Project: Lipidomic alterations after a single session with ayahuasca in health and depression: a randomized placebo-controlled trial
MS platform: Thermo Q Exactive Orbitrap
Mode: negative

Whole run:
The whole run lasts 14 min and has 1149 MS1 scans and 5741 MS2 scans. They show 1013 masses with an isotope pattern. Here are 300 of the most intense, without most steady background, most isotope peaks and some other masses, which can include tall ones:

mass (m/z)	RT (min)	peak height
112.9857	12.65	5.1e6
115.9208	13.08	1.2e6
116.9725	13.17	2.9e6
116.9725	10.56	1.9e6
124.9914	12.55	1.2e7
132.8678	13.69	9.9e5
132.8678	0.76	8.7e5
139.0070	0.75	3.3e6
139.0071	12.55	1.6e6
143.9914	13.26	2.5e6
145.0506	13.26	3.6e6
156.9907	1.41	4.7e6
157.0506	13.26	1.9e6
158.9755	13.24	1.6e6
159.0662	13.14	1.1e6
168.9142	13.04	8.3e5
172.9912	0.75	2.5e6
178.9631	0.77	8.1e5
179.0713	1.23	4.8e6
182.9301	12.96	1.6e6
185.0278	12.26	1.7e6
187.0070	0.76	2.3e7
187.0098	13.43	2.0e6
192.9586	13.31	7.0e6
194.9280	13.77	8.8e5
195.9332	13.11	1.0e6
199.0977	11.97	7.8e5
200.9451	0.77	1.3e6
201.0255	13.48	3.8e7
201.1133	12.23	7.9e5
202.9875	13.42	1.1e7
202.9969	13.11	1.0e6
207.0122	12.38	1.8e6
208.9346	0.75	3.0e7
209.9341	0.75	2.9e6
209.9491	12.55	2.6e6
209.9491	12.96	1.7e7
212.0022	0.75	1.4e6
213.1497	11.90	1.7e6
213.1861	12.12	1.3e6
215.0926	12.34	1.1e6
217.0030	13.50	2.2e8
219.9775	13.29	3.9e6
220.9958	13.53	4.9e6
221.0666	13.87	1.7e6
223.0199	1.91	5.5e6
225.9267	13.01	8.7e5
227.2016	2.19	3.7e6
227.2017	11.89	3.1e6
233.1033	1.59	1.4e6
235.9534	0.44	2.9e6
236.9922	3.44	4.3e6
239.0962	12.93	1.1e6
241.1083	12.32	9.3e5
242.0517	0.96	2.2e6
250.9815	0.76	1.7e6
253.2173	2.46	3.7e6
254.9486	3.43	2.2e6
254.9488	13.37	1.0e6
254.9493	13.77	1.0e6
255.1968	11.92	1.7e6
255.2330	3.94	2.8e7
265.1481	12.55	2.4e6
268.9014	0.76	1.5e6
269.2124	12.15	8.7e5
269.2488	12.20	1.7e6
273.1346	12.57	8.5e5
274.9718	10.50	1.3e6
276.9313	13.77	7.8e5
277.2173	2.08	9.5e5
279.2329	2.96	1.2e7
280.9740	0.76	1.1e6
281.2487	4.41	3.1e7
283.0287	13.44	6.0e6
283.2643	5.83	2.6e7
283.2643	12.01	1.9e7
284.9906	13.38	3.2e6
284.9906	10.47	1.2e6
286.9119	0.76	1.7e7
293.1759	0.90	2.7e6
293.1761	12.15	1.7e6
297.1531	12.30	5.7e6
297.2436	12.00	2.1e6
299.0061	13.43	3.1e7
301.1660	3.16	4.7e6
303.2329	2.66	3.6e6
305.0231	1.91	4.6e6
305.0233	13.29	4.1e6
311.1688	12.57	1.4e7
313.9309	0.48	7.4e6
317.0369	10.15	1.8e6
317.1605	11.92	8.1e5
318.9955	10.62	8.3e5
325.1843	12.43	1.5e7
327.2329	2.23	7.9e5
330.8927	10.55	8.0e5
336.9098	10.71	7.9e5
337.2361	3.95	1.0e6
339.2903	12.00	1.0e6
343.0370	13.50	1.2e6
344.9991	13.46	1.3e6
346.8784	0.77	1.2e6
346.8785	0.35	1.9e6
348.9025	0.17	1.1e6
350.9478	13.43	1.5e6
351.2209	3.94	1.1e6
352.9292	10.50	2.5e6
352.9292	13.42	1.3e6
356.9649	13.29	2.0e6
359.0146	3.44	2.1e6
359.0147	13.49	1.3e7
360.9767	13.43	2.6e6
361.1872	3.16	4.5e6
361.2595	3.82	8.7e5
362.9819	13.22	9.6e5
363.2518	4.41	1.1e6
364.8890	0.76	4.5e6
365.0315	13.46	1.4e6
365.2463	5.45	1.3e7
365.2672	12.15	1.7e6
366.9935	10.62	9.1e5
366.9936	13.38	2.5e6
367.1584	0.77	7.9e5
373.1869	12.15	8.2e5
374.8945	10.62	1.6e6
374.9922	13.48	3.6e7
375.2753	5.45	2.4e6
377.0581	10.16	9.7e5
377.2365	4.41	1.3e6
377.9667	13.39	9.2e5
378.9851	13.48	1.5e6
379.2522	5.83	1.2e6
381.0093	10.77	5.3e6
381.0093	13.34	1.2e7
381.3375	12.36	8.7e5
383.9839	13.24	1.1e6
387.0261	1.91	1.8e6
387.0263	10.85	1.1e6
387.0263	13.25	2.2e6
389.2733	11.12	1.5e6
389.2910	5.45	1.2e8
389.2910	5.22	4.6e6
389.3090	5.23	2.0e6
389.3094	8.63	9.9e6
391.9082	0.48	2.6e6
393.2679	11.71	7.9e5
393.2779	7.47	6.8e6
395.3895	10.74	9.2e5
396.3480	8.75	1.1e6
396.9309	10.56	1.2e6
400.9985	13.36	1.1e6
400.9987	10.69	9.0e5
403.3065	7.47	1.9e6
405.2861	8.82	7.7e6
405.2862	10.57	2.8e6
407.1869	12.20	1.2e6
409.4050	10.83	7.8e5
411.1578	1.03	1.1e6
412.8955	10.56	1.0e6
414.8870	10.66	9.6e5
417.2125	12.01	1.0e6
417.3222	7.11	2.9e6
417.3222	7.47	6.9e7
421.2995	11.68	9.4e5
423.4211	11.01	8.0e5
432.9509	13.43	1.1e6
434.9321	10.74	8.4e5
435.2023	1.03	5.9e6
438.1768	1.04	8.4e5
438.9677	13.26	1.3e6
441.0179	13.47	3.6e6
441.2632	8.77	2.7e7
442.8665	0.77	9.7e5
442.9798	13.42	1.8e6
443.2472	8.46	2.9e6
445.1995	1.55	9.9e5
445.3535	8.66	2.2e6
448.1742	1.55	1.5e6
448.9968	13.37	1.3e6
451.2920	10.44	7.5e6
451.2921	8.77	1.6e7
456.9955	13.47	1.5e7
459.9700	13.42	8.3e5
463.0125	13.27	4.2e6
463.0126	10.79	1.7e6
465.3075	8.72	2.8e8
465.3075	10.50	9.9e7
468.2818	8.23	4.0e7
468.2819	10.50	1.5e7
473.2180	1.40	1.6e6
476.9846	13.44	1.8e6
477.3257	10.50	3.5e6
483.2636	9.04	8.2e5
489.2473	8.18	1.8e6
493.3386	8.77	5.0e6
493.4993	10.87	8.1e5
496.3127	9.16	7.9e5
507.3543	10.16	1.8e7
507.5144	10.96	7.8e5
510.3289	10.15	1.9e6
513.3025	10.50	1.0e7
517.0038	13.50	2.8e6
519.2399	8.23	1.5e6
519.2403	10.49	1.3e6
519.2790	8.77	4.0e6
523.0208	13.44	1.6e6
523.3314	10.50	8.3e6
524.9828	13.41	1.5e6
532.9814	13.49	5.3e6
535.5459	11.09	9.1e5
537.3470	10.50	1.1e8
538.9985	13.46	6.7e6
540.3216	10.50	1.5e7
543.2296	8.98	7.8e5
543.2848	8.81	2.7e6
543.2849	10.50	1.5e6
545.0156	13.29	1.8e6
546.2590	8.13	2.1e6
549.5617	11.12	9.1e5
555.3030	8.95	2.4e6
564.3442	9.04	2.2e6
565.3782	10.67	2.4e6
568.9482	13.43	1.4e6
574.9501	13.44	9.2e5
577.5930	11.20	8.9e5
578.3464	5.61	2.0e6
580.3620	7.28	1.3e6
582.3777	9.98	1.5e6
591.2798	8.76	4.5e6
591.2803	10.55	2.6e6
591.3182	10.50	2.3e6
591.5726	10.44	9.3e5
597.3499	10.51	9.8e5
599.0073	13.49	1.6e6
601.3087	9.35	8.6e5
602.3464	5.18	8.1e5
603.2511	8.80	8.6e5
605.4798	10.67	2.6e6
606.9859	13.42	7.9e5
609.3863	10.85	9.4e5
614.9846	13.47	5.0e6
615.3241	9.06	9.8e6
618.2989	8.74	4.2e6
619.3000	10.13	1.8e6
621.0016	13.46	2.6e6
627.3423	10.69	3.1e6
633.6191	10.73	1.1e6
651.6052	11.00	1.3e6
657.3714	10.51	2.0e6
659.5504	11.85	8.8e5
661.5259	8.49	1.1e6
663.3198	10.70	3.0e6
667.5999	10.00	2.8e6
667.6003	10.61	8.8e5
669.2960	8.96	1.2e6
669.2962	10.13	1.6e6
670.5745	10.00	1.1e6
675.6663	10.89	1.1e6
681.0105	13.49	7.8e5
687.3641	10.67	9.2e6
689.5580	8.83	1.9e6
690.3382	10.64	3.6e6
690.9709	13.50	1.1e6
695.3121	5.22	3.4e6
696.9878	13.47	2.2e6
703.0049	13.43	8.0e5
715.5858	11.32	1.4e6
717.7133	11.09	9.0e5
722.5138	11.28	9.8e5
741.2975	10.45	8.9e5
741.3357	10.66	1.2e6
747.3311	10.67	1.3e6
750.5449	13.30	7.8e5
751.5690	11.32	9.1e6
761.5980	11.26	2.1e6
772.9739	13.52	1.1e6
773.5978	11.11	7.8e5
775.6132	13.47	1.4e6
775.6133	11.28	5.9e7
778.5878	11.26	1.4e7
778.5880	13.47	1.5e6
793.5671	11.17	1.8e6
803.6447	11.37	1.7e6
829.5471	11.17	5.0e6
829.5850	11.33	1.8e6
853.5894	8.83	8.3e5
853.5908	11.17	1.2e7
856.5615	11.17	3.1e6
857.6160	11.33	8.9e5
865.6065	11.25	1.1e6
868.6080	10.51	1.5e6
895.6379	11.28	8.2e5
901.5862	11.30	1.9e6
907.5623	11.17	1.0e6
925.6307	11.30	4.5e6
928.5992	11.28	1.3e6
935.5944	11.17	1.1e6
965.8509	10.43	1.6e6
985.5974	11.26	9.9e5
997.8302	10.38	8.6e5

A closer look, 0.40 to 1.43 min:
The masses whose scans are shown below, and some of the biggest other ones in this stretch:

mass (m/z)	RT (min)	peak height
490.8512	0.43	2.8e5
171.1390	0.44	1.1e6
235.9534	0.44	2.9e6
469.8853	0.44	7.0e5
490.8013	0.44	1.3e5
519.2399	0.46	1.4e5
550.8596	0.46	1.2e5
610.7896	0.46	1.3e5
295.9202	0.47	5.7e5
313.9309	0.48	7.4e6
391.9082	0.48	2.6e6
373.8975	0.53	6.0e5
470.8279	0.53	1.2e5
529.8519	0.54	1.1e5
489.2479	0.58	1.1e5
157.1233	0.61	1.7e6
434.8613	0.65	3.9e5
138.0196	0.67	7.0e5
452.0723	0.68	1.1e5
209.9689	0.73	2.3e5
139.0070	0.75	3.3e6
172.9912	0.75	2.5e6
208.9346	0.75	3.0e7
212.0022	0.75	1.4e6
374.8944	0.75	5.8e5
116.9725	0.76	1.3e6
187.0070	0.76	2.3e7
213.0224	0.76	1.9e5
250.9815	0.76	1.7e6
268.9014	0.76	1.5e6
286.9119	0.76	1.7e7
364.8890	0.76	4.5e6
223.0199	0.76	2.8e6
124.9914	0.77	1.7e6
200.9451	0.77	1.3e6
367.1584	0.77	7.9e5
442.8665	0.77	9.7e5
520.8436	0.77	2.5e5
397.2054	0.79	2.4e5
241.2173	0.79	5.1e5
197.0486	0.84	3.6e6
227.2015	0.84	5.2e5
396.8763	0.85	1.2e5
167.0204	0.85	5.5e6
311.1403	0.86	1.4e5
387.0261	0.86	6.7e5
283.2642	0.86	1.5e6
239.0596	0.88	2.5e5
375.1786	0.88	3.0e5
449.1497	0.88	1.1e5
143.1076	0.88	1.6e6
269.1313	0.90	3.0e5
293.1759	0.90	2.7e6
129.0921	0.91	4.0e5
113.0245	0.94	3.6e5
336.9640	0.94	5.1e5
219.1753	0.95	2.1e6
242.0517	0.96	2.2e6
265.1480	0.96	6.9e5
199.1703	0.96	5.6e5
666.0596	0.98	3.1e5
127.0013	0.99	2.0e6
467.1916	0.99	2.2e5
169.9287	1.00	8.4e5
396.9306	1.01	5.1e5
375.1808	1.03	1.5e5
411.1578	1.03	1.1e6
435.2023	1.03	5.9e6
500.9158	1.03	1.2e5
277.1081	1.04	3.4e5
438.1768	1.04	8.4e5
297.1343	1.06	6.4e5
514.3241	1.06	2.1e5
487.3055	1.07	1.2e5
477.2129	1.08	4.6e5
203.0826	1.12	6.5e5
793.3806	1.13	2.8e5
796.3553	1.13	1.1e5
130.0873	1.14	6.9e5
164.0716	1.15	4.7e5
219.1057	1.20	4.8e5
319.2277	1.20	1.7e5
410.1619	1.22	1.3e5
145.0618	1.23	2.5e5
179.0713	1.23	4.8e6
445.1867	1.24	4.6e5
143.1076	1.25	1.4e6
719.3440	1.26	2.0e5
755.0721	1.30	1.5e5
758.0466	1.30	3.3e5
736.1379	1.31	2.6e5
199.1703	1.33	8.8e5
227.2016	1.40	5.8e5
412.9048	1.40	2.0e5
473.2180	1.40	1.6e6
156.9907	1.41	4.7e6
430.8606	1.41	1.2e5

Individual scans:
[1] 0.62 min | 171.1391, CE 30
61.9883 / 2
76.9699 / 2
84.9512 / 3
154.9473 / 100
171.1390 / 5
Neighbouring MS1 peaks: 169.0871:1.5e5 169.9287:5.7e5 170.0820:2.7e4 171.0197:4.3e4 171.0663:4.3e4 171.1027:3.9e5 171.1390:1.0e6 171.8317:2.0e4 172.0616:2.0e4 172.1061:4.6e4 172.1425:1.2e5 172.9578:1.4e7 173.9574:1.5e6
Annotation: Likely formula C10H20O2 ([M-H]-, ion C10H19O2-). Much of the strong signal is not assigned to this ion.

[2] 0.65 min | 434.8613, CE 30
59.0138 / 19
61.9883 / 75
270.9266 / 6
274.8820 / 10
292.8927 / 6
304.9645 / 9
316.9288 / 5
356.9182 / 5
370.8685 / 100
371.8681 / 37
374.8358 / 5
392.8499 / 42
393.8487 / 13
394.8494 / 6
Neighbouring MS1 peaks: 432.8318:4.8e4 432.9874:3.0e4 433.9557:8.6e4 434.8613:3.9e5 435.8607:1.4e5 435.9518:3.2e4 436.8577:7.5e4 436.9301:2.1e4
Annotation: Likely inorganic or metal-containing ion. Confidence 0.80.

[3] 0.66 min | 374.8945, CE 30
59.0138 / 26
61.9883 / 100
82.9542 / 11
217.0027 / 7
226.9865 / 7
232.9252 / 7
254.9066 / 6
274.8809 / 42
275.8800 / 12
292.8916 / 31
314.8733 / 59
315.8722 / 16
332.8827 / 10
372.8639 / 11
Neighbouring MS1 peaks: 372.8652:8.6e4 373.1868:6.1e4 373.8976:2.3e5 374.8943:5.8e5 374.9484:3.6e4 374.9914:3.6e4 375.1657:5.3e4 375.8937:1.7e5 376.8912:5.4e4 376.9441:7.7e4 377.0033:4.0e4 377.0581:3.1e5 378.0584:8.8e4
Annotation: Likely inorganic or metal-containing ion. Confidence 0.80.

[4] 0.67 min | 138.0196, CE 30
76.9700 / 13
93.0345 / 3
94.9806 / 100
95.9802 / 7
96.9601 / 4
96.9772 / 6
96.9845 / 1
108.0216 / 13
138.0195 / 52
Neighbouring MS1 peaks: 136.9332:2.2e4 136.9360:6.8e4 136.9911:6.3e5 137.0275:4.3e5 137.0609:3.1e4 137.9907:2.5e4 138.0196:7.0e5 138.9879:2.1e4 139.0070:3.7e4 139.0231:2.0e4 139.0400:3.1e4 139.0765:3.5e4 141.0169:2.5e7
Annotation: Ion formula C6H4NO3-; adduct and structure open. Much of the strong signal is not assigned to this ion.

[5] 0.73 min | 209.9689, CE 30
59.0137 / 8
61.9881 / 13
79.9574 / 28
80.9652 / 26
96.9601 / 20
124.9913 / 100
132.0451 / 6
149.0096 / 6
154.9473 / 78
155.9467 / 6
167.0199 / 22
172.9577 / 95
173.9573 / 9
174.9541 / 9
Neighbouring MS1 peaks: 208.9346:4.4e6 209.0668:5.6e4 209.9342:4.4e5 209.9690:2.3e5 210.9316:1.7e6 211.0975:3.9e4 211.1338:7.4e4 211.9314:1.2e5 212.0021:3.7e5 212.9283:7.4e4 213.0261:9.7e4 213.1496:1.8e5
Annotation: Likely inorganic or metal-containing ion. Confidence 0.80. The spectrum may be mixed.

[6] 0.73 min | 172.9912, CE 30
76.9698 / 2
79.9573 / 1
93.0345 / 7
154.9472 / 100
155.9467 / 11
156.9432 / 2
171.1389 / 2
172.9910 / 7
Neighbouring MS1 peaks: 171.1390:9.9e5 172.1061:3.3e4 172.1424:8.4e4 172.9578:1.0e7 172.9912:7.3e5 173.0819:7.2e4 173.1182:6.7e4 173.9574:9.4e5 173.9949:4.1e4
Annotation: Ion formula C6H5O4S-; adduct and structure open. Much of the strong signal is not assigned to this ion. The spectrum may be mixed.

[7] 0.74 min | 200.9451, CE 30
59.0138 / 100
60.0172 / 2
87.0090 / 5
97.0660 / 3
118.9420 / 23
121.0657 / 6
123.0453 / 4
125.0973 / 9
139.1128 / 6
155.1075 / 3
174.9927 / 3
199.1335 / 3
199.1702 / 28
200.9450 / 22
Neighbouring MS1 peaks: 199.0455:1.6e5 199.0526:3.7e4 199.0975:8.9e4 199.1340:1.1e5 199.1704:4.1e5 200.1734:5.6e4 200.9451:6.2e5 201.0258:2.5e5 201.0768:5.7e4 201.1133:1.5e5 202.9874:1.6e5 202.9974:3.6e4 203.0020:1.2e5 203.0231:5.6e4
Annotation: Not annotated.

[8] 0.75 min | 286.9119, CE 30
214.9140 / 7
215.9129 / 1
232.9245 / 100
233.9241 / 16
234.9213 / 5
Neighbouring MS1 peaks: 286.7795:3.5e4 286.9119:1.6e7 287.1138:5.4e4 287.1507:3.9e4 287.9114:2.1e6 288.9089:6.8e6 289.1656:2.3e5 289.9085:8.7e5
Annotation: Likely inorganic or metal-containing ion. Confidence 0.80.

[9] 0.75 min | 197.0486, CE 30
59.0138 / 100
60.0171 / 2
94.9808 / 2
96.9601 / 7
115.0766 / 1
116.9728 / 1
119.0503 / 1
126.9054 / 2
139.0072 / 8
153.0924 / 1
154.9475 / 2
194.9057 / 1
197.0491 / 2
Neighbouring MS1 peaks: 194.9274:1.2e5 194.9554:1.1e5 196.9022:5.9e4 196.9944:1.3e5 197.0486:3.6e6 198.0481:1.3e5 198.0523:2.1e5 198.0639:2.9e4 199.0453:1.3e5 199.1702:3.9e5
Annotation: C6H13O5S- fits the precursor's mass; [M-H]- of C6H14O5S. Structure not assigned.
Annotated peaks: 197.0491 = C6H13O5S- precursor; 139.0072 = C3H7O4S- loss of C3H6O; 96.9601 = HO4S-; 59.0138 = C2H3O2-

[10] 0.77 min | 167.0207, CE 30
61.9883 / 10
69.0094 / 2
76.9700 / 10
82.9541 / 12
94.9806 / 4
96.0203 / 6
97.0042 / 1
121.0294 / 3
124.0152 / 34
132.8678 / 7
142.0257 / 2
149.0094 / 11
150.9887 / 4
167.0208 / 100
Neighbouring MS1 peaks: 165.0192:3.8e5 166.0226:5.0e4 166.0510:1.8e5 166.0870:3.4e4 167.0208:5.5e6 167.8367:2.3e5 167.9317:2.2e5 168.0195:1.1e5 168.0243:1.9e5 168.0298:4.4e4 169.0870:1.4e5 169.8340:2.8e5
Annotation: Ion formula C5H3N4O3-; adduct and structure open.

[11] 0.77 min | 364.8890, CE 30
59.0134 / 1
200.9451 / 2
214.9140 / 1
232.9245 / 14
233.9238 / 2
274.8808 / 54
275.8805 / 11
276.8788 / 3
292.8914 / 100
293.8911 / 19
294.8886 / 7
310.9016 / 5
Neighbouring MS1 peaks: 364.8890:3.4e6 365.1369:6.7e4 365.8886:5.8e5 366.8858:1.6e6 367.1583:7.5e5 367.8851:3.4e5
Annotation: Likely inorganic or metal-containing ion. Confidence 0.80.

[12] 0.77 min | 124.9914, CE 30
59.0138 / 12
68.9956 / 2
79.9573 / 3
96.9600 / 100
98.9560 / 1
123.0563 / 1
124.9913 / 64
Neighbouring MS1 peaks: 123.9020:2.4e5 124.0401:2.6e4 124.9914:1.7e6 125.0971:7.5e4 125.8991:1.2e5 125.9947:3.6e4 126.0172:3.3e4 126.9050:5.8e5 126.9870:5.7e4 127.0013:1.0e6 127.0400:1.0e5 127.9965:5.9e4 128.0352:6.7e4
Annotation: [M-H]- of C2H6O4S, probably Ethyl sulfate, CCOS(=O)(=O)O. Confidence 0.88.
Annotated peaks: 124.9913 = C2H5O4S- precursor; 96.9600 = HO4S- hydrogen sulfate; 59.0138 = C2H3O2- loss of H2O2S
Chance of each structure for C2H6O4S [M-H]-: Ethyl sulfate, CCOS(=O)(=O)O (0.88); not listed (0.12)

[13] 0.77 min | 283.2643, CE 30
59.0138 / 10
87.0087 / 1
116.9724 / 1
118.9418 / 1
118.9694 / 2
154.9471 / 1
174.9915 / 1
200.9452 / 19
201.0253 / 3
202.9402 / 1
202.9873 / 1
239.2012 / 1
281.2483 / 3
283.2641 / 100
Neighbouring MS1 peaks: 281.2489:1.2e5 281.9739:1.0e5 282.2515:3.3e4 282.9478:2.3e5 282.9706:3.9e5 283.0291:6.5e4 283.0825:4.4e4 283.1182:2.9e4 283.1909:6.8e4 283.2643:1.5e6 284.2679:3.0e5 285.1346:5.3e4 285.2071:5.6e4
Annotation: Likely formula C18H36O2 ([M-H]-, ion C18H35O2-).

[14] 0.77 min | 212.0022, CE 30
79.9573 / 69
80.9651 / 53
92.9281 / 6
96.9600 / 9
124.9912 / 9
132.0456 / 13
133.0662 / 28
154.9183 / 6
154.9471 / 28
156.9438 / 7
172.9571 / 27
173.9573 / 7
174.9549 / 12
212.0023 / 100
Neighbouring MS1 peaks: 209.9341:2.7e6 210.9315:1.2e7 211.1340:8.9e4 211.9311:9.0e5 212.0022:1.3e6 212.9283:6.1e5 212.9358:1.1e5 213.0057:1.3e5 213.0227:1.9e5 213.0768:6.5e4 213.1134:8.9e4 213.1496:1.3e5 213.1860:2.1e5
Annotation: [M-H]- of C8H7NO4S; best candidate, uncertain: Indoxyl sulfate, O=S(=O)(O)Oc1c[nH]c2ccccc12. Confidence 0.53. Class: Organic sulfuric acids and derivatives.
Annotated peaks: 212.0023 = C8H6NO4S- precursor; 132.0456 = C8H6NO- loss of SO3; 96.9600 = HO4S-; 80.9651 = HO3S-
Chance of each structure for C8H7NO4S [M-H]-: Indoxyl sulfate, O=S(=O)(O)Oc1c[nH]c2ccccc12 (0.53); not listed (0.47)

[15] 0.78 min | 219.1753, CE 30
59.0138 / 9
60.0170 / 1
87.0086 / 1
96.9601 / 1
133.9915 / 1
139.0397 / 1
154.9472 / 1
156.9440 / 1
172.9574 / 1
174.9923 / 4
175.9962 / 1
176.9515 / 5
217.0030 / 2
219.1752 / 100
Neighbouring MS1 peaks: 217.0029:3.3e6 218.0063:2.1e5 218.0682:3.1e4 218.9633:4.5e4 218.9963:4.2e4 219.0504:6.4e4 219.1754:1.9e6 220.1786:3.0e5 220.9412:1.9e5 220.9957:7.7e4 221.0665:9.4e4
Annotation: Not annotated.

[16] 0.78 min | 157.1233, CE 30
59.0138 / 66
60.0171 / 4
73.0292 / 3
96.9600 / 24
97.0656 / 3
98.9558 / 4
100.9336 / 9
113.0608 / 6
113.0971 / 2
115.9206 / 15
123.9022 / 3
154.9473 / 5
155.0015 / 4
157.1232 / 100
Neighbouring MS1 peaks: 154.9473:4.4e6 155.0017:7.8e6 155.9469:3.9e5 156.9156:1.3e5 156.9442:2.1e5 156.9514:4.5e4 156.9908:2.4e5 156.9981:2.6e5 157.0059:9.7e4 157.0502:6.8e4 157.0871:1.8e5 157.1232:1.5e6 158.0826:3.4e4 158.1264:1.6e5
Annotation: Tentative composition C9H17O2-. Confidence 0.78.
Annotated peaks: 157.1232 = C9H17O2- precursor; 113.0608 = C6H9O2- loss of C3H8; 97.0656 = C6H9O- loss of C3H8O; 59.0138 = C2H3O2- loss of C7H14
Chance of each structure for C9H18O2 [M-H]-: Methyl n-octanoate, CCCCCCCC(=O)OC (0.09); Heptyl acetate, CCCCCCCOC(C)=O (0.09); not listed (0.82)

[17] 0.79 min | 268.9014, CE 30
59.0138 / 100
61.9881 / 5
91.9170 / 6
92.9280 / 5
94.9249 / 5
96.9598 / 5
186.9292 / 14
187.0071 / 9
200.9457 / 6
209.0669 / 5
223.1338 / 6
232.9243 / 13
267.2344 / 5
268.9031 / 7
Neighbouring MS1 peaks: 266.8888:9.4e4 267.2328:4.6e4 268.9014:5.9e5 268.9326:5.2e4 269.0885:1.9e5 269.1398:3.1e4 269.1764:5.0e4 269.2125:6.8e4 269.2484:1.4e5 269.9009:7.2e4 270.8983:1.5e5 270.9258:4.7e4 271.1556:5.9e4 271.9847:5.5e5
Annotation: Likely inorganic or metal-containing ion. A better scan would help confirm this. Confidence 0.78.

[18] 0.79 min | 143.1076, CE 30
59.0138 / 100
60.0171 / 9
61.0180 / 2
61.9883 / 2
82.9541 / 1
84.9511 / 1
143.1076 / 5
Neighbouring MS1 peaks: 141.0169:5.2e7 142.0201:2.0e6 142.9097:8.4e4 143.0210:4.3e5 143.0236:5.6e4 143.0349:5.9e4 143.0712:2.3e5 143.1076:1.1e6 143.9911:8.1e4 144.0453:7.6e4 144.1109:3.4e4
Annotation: Likely formula C8H16O2 ([M-H]-, ion C8H15O2-). Confidence 0.93.
Annotated peaks: 143.1076 = C8H15O2- precursor; 59.0138 = C2H3O2- loss of C6H12
Chance of each structure for C8H16O2 [M-H]-: Hexyl acetate, CCCCCCOC(C)=O (0.26); not listed (0.74)

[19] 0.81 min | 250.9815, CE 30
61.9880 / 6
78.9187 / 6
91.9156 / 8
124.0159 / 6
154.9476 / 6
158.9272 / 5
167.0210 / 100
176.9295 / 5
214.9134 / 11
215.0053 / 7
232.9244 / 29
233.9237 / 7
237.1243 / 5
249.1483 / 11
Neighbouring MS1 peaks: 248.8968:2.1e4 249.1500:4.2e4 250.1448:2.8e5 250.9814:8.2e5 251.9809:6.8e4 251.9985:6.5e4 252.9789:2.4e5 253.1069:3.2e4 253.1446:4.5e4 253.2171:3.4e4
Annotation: Likely inorganic or metal-containing ion. A better scan would help confirm this. Confidence 0.78.

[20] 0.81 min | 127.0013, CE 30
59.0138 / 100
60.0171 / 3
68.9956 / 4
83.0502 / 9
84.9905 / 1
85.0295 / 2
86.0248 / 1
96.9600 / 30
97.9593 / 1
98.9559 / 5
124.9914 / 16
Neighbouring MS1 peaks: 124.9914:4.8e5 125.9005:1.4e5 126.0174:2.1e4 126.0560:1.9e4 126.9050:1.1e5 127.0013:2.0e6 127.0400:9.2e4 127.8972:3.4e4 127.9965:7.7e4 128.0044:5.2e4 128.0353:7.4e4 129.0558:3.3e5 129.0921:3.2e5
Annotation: Small ions: 59.0138 C2H3O2-.

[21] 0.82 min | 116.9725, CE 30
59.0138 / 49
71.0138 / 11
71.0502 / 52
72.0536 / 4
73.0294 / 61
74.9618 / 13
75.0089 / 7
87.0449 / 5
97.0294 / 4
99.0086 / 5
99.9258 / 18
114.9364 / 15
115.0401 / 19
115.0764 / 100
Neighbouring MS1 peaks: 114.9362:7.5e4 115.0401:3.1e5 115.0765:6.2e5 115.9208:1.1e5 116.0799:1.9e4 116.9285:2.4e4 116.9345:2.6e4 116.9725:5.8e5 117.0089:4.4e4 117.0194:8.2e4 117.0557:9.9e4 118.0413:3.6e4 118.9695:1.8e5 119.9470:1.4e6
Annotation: Precursor loses C2H2O to 74.9618.

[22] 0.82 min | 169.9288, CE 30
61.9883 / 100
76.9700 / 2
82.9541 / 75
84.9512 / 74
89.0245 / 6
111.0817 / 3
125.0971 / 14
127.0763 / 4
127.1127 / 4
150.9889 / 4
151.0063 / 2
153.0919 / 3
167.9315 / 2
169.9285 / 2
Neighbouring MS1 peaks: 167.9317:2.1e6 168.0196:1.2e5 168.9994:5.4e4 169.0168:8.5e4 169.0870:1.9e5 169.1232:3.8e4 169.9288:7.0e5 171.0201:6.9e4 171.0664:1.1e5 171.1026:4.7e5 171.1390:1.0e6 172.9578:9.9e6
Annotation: Unknown.

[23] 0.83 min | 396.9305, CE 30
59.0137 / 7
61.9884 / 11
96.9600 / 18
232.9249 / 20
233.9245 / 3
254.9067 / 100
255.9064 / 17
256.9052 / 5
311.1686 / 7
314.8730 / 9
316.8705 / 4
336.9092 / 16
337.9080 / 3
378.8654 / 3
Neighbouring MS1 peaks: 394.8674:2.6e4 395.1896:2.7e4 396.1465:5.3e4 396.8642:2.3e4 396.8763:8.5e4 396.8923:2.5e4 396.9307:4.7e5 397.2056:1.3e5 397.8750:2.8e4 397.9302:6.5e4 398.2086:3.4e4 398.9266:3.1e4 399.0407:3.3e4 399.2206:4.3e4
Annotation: Likely inorganic or metal-containing ion. Confidence 0.80.

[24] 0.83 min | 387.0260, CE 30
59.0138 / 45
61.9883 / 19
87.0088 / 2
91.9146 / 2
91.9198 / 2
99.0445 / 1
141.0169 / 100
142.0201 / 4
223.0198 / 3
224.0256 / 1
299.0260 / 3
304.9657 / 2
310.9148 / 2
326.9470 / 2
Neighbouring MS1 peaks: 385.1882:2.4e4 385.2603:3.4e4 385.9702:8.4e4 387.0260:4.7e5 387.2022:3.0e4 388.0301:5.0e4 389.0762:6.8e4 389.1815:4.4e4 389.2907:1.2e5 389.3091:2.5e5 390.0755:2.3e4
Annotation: Likely salt cluster ion: C10H15O10Na4-. Confidence 0.86.

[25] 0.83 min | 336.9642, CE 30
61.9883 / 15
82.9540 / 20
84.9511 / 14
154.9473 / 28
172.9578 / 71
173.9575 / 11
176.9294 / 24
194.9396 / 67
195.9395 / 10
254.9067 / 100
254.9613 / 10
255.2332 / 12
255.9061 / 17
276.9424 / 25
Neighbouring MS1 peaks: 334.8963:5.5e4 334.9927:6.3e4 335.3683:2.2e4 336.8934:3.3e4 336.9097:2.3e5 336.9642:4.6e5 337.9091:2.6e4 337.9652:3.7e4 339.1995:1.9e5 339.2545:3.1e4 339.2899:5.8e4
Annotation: Likely inorganic or metal-containing ion. Confidence 0.80.

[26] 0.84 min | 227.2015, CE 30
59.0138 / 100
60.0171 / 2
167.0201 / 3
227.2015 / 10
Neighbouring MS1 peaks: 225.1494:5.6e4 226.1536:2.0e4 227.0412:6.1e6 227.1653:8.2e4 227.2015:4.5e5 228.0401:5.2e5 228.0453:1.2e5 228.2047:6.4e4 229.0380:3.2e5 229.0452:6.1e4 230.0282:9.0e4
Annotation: Likely formula C14H28O2 ([M-H]-, ion C14H27O2-). Confidence 0.98.
Annotated peaks: 227.2015 = C14H27O2- precursor; 59.0138 = C2H3O2-
Chance of each structure for C14H28O2 [M-H]-: Dodecyl acetate, CCCCCCCCCCCCOC(C)=O (0.45); not listed (0.55)

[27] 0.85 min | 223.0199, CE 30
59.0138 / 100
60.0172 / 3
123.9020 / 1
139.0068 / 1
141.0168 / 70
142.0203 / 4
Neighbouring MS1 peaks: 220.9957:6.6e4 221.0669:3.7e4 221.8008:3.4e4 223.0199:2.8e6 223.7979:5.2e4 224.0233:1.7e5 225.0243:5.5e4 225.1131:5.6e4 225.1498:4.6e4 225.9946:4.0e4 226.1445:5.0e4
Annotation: Likely salt cluster ion: C6H9O6Na2-. Confidence 0.97.

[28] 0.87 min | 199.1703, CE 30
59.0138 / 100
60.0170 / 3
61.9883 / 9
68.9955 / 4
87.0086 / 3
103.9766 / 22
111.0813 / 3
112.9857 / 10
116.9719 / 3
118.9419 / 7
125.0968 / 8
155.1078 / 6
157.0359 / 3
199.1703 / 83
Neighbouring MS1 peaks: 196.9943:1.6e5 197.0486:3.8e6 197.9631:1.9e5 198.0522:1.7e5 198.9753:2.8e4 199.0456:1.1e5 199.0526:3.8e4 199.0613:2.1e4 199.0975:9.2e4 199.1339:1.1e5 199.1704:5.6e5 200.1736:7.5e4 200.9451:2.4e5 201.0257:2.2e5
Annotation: Likely formula C12H24O2 ([M-H]-, ion C12H23O2-). Confidence 0.73.
Annotated peaks: 199.1703 = C12H23O2- precursor; 155.1078 = C9H15O2- loss of C3H8; 125.0968 = C8H13O- loss of C4H10O; 59.0138 = C2H3O2-

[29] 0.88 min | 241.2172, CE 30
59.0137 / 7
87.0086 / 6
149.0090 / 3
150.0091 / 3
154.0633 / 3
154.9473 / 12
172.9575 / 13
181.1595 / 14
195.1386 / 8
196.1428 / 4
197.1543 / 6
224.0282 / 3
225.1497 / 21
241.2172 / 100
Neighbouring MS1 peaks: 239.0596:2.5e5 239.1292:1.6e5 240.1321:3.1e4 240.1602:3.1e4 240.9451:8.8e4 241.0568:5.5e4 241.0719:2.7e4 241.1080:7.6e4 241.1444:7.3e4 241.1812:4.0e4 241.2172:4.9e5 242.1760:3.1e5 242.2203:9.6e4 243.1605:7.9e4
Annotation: Tentative composition C15H29O2-.

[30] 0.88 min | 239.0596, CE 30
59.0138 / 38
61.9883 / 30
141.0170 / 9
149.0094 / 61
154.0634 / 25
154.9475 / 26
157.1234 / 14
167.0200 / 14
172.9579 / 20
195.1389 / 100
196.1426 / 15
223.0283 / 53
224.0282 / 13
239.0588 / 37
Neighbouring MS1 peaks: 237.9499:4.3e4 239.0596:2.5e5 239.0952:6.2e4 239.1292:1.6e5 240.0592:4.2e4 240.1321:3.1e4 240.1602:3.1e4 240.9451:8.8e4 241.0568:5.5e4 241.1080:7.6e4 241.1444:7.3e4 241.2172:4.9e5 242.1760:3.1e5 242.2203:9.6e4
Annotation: Tentative composition C11H12ClN2O2-. Another ion of the same compound would help confirm this. Much of the strong signal is not assigned to this ion.

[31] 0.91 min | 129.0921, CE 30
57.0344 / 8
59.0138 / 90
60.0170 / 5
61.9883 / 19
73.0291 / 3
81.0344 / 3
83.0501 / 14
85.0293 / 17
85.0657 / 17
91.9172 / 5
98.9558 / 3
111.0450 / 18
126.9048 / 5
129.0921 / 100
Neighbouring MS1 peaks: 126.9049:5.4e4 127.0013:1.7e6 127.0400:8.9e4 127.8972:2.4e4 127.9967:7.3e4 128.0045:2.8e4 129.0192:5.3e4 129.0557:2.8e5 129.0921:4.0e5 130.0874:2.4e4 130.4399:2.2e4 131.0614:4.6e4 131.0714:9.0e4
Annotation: Ion formula C7H13O2-; adduct and structure open. Confidence 1.00.
Annotated peaks: 129.0921 = C7H13O2- precursor; 85.0657 = C5H9O- loss of C2H4O; 85.0293 = C4H5O2- loss of C3H8; 83.0501 = C5H7O- loss of C2H6O; 59.0138 = C2H3O2- loss of C5H10; 57.0344 = C3H5O- loss of C4H8O

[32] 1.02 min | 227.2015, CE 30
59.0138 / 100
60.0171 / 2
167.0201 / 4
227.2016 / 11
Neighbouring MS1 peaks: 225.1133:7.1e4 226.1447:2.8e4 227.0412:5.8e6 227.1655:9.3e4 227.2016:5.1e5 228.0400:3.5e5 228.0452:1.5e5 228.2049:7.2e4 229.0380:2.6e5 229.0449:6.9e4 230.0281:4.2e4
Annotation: Likely formula C14H28O2 ([M-H]-, ion C14H27O2-). Confidence 0.98. Class: Fatty Acyls.
Annotated peaks: 227.2016 = C14H27O2- precursor; 59.0138 = C2H3O2-
Chance of each structure for C14H28O2 [M-H]-: Dodecyl acetate, CCCCCCCCCCCCOC(C)=O (0.45); not listed (0.55)

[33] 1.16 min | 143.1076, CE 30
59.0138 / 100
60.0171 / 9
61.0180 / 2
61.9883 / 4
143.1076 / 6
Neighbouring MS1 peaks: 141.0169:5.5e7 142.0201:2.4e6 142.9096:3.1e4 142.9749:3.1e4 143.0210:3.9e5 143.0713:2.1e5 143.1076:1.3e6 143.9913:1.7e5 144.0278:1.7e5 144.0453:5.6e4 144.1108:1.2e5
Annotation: Likely formula C8H16O2 ([M-H]-, ion C8H15O2-). Confidence 0.93.
Annotated peaks: 143.1076 = C8H15O2- precursor; 59.0138 = C2H3O2- loss of C6H12
Chance of each structure for C8H16O2 [M-H]-: Hexyl acetate, CCCCCCOC(C)=O (0.26); not listed (0.74)

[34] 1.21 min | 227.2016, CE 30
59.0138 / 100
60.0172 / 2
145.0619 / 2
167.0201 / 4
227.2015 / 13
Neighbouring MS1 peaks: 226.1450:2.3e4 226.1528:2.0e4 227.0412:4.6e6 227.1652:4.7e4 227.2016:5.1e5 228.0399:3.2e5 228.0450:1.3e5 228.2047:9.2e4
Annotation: Likely formula C14H28O2 ([M-H]-, ion C14H27O2-). Confidence 0.98. Class: Fatty Acyls.
Annotated peaks: 227.2015 = C14H27O2- precursor; 59.0138 = C2H3O2-
Chance of each structure for C14H28O2 [M-H]-: Dodecyl acetate, CCCCCCCCCCCCOC(C)=O (0.45); not listed (0.55)

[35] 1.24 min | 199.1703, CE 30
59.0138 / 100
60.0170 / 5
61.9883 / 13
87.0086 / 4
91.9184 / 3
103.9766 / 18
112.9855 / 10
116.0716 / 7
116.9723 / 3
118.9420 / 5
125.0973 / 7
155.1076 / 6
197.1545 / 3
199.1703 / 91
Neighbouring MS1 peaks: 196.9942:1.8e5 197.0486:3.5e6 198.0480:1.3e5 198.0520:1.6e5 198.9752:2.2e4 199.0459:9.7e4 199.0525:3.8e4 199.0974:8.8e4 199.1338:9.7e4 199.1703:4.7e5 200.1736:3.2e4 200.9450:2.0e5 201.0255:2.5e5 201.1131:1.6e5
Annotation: Ion formula C12H23O2-; adduct and structure open. Confidence 0.97.
Annotated peaks: 199.1703 = C12H23O2- precursor; 155.1076 = C9H15O2- loss of C3H8; 125.0973 = C8H13O- loss of C4H10O; 59.0138 = C2H3O2-

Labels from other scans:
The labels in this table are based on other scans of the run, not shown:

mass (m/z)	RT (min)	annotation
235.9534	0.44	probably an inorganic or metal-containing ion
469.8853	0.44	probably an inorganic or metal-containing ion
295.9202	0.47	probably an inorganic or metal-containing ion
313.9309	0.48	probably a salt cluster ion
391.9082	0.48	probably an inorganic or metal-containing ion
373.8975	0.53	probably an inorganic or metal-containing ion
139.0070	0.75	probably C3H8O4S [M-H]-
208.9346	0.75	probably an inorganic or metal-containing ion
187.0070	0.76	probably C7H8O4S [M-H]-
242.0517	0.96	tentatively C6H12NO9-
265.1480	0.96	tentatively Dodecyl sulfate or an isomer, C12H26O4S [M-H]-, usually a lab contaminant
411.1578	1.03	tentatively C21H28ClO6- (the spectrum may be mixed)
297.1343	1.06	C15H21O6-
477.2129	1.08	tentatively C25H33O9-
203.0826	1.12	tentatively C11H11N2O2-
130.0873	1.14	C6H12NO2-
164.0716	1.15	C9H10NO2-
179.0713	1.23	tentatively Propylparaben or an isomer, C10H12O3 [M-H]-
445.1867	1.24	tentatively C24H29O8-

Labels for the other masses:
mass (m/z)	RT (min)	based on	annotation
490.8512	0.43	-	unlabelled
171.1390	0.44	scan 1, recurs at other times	probably C10H20O2 [M-H]- (the spectrum may be mixed) (perhaps background, or a peak's tail)
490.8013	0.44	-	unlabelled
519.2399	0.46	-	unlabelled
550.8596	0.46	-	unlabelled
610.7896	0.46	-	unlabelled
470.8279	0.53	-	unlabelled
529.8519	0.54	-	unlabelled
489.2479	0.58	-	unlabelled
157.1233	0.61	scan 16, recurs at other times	tentatively C9H17O2- (perhaps background, or a peak's tail)
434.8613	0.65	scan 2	probably an inorganic or metal-containing ion
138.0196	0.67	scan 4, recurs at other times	probably C6H4NO3- (the spectrum may be mixed) (perhaps background, or a peak's tail)
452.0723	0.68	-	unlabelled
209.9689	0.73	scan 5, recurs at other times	probably an inorganic or metal-containing ion (perhaps background, or a peak's tail)
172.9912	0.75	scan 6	probably C6H5O4S- (the spectrum may be mixed)
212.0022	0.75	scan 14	tentatively Indoxyl sulfate, C8H7NO4S [M-H]-
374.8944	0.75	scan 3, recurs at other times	probably an inorganic or metal-containing ion (perhaps background, or a peak's tail)
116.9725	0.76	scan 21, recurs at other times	unlabelled (perhaps background, or a peak's tail)
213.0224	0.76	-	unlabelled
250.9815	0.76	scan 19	probably an inorganic or metal-containing ion
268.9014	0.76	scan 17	probably an inorganic or metal-containing ion
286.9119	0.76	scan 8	probably an inorganic or metal-containing ion
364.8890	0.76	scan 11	probably an inorganic or metal-containing ion
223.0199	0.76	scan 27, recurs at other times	probably a salt cluster ion (perhaps background, or a peak's tail)
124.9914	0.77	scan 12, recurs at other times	likely Ethyl sulfate, C2H6O4S [M-H]- (perhaps background, or a peak's tail)
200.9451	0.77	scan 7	unlabelled
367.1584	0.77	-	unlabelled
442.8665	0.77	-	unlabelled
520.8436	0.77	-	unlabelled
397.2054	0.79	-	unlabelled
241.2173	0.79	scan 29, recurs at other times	tentatively C15H29O2- (perhaps background, or a peak's tail)
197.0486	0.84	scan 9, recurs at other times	probably C6H14O5S [M-H]- (perhaps background, or a peak's tail)
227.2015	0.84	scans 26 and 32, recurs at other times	probably C14H28O2 [M-H]- (perhaps background, or a peak's tail)
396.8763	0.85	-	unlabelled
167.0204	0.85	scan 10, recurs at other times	probably C5H3N4O3- (perhaps background, or a peak's tail)
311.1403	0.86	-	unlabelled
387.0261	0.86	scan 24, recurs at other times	probably a salt cluster ion (perhaps background, or a peak's tail)
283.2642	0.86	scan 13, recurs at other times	probably C18H36O2 [M-H]- (perhaps background, or a peak's tail)
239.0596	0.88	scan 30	tentatively C11H12ClN2O2- (the spectrum may be mixed)
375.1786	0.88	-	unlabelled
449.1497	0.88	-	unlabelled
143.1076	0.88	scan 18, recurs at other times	probably C8H16O2 [M-H]- (perhaps background, or a peak's tail)
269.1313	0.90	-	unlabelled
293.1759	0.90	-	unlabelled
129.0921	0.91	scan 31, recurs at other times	C7H13O2- (perhaps background, or a peak's tail)
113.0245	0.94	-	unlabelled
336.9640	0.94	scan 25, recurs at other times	probably an inorganic or metal-containing ion (perhaps background, or a peak's tail)
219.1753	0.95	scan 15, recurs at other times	unlabelled (perhaps background, or a peak's tail)
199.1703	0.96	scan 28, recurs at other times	probably C12H24O2 [M-H]- (perhaps background, or a peak's tail)
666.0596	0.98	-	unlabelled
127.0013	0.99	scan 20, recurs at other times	unlabelled (perhaps background, or a peak's tail)
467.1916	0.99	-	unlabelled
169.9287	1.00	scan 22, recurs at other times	unlabelled (perhaps background, or a peak's tail)
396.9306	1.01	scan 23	probably an inorganic or metal-containing ion
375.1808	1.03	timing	probably [M-H]- of the molecule that gives 411.1578 (tentatively C21H28O6)
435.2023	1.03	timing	probably [M+CH3COO]- of the molecule that gives 411.1578 (tentatively C21H28O6)
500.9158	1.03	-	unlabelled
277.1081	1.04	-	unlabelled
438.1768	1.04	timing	probably [M+NO3]- of the molecule that gives 411.1578 (tentatively C21H28O6)
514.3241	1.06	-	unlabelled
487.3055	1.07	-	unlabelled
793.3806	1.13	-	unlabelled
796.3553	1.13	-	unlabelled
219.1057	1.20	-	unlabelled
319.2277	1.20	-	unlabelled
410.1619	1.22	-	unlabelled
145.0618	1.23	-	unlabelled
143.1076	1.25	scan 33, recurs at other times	probably C8H16O2 [M-H]- (perhaps background, or a peak's tail)
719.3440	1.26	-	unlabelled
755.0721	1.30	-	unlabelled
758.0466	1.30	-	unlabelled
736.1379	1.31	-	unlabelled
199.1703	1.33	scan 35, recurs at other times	C12H23O2- (perhaps background, or a peak's tail)
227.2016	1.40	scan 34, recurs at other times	probably C14H28O2 [M-H]- (perhaps background, or a peak's tail)
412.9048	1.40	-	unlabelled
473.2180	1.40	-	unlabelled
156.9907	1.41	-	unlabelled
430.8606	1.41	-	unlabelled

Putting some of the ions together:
- At 1.03 min, 4 masses probably come from one molecule, C21H28O6: 411.1578 [M+Cl]-, 375.1808 [M-H]-, 435.2023 [M+CH3COO]- and 438.1768 [M+NO3]-.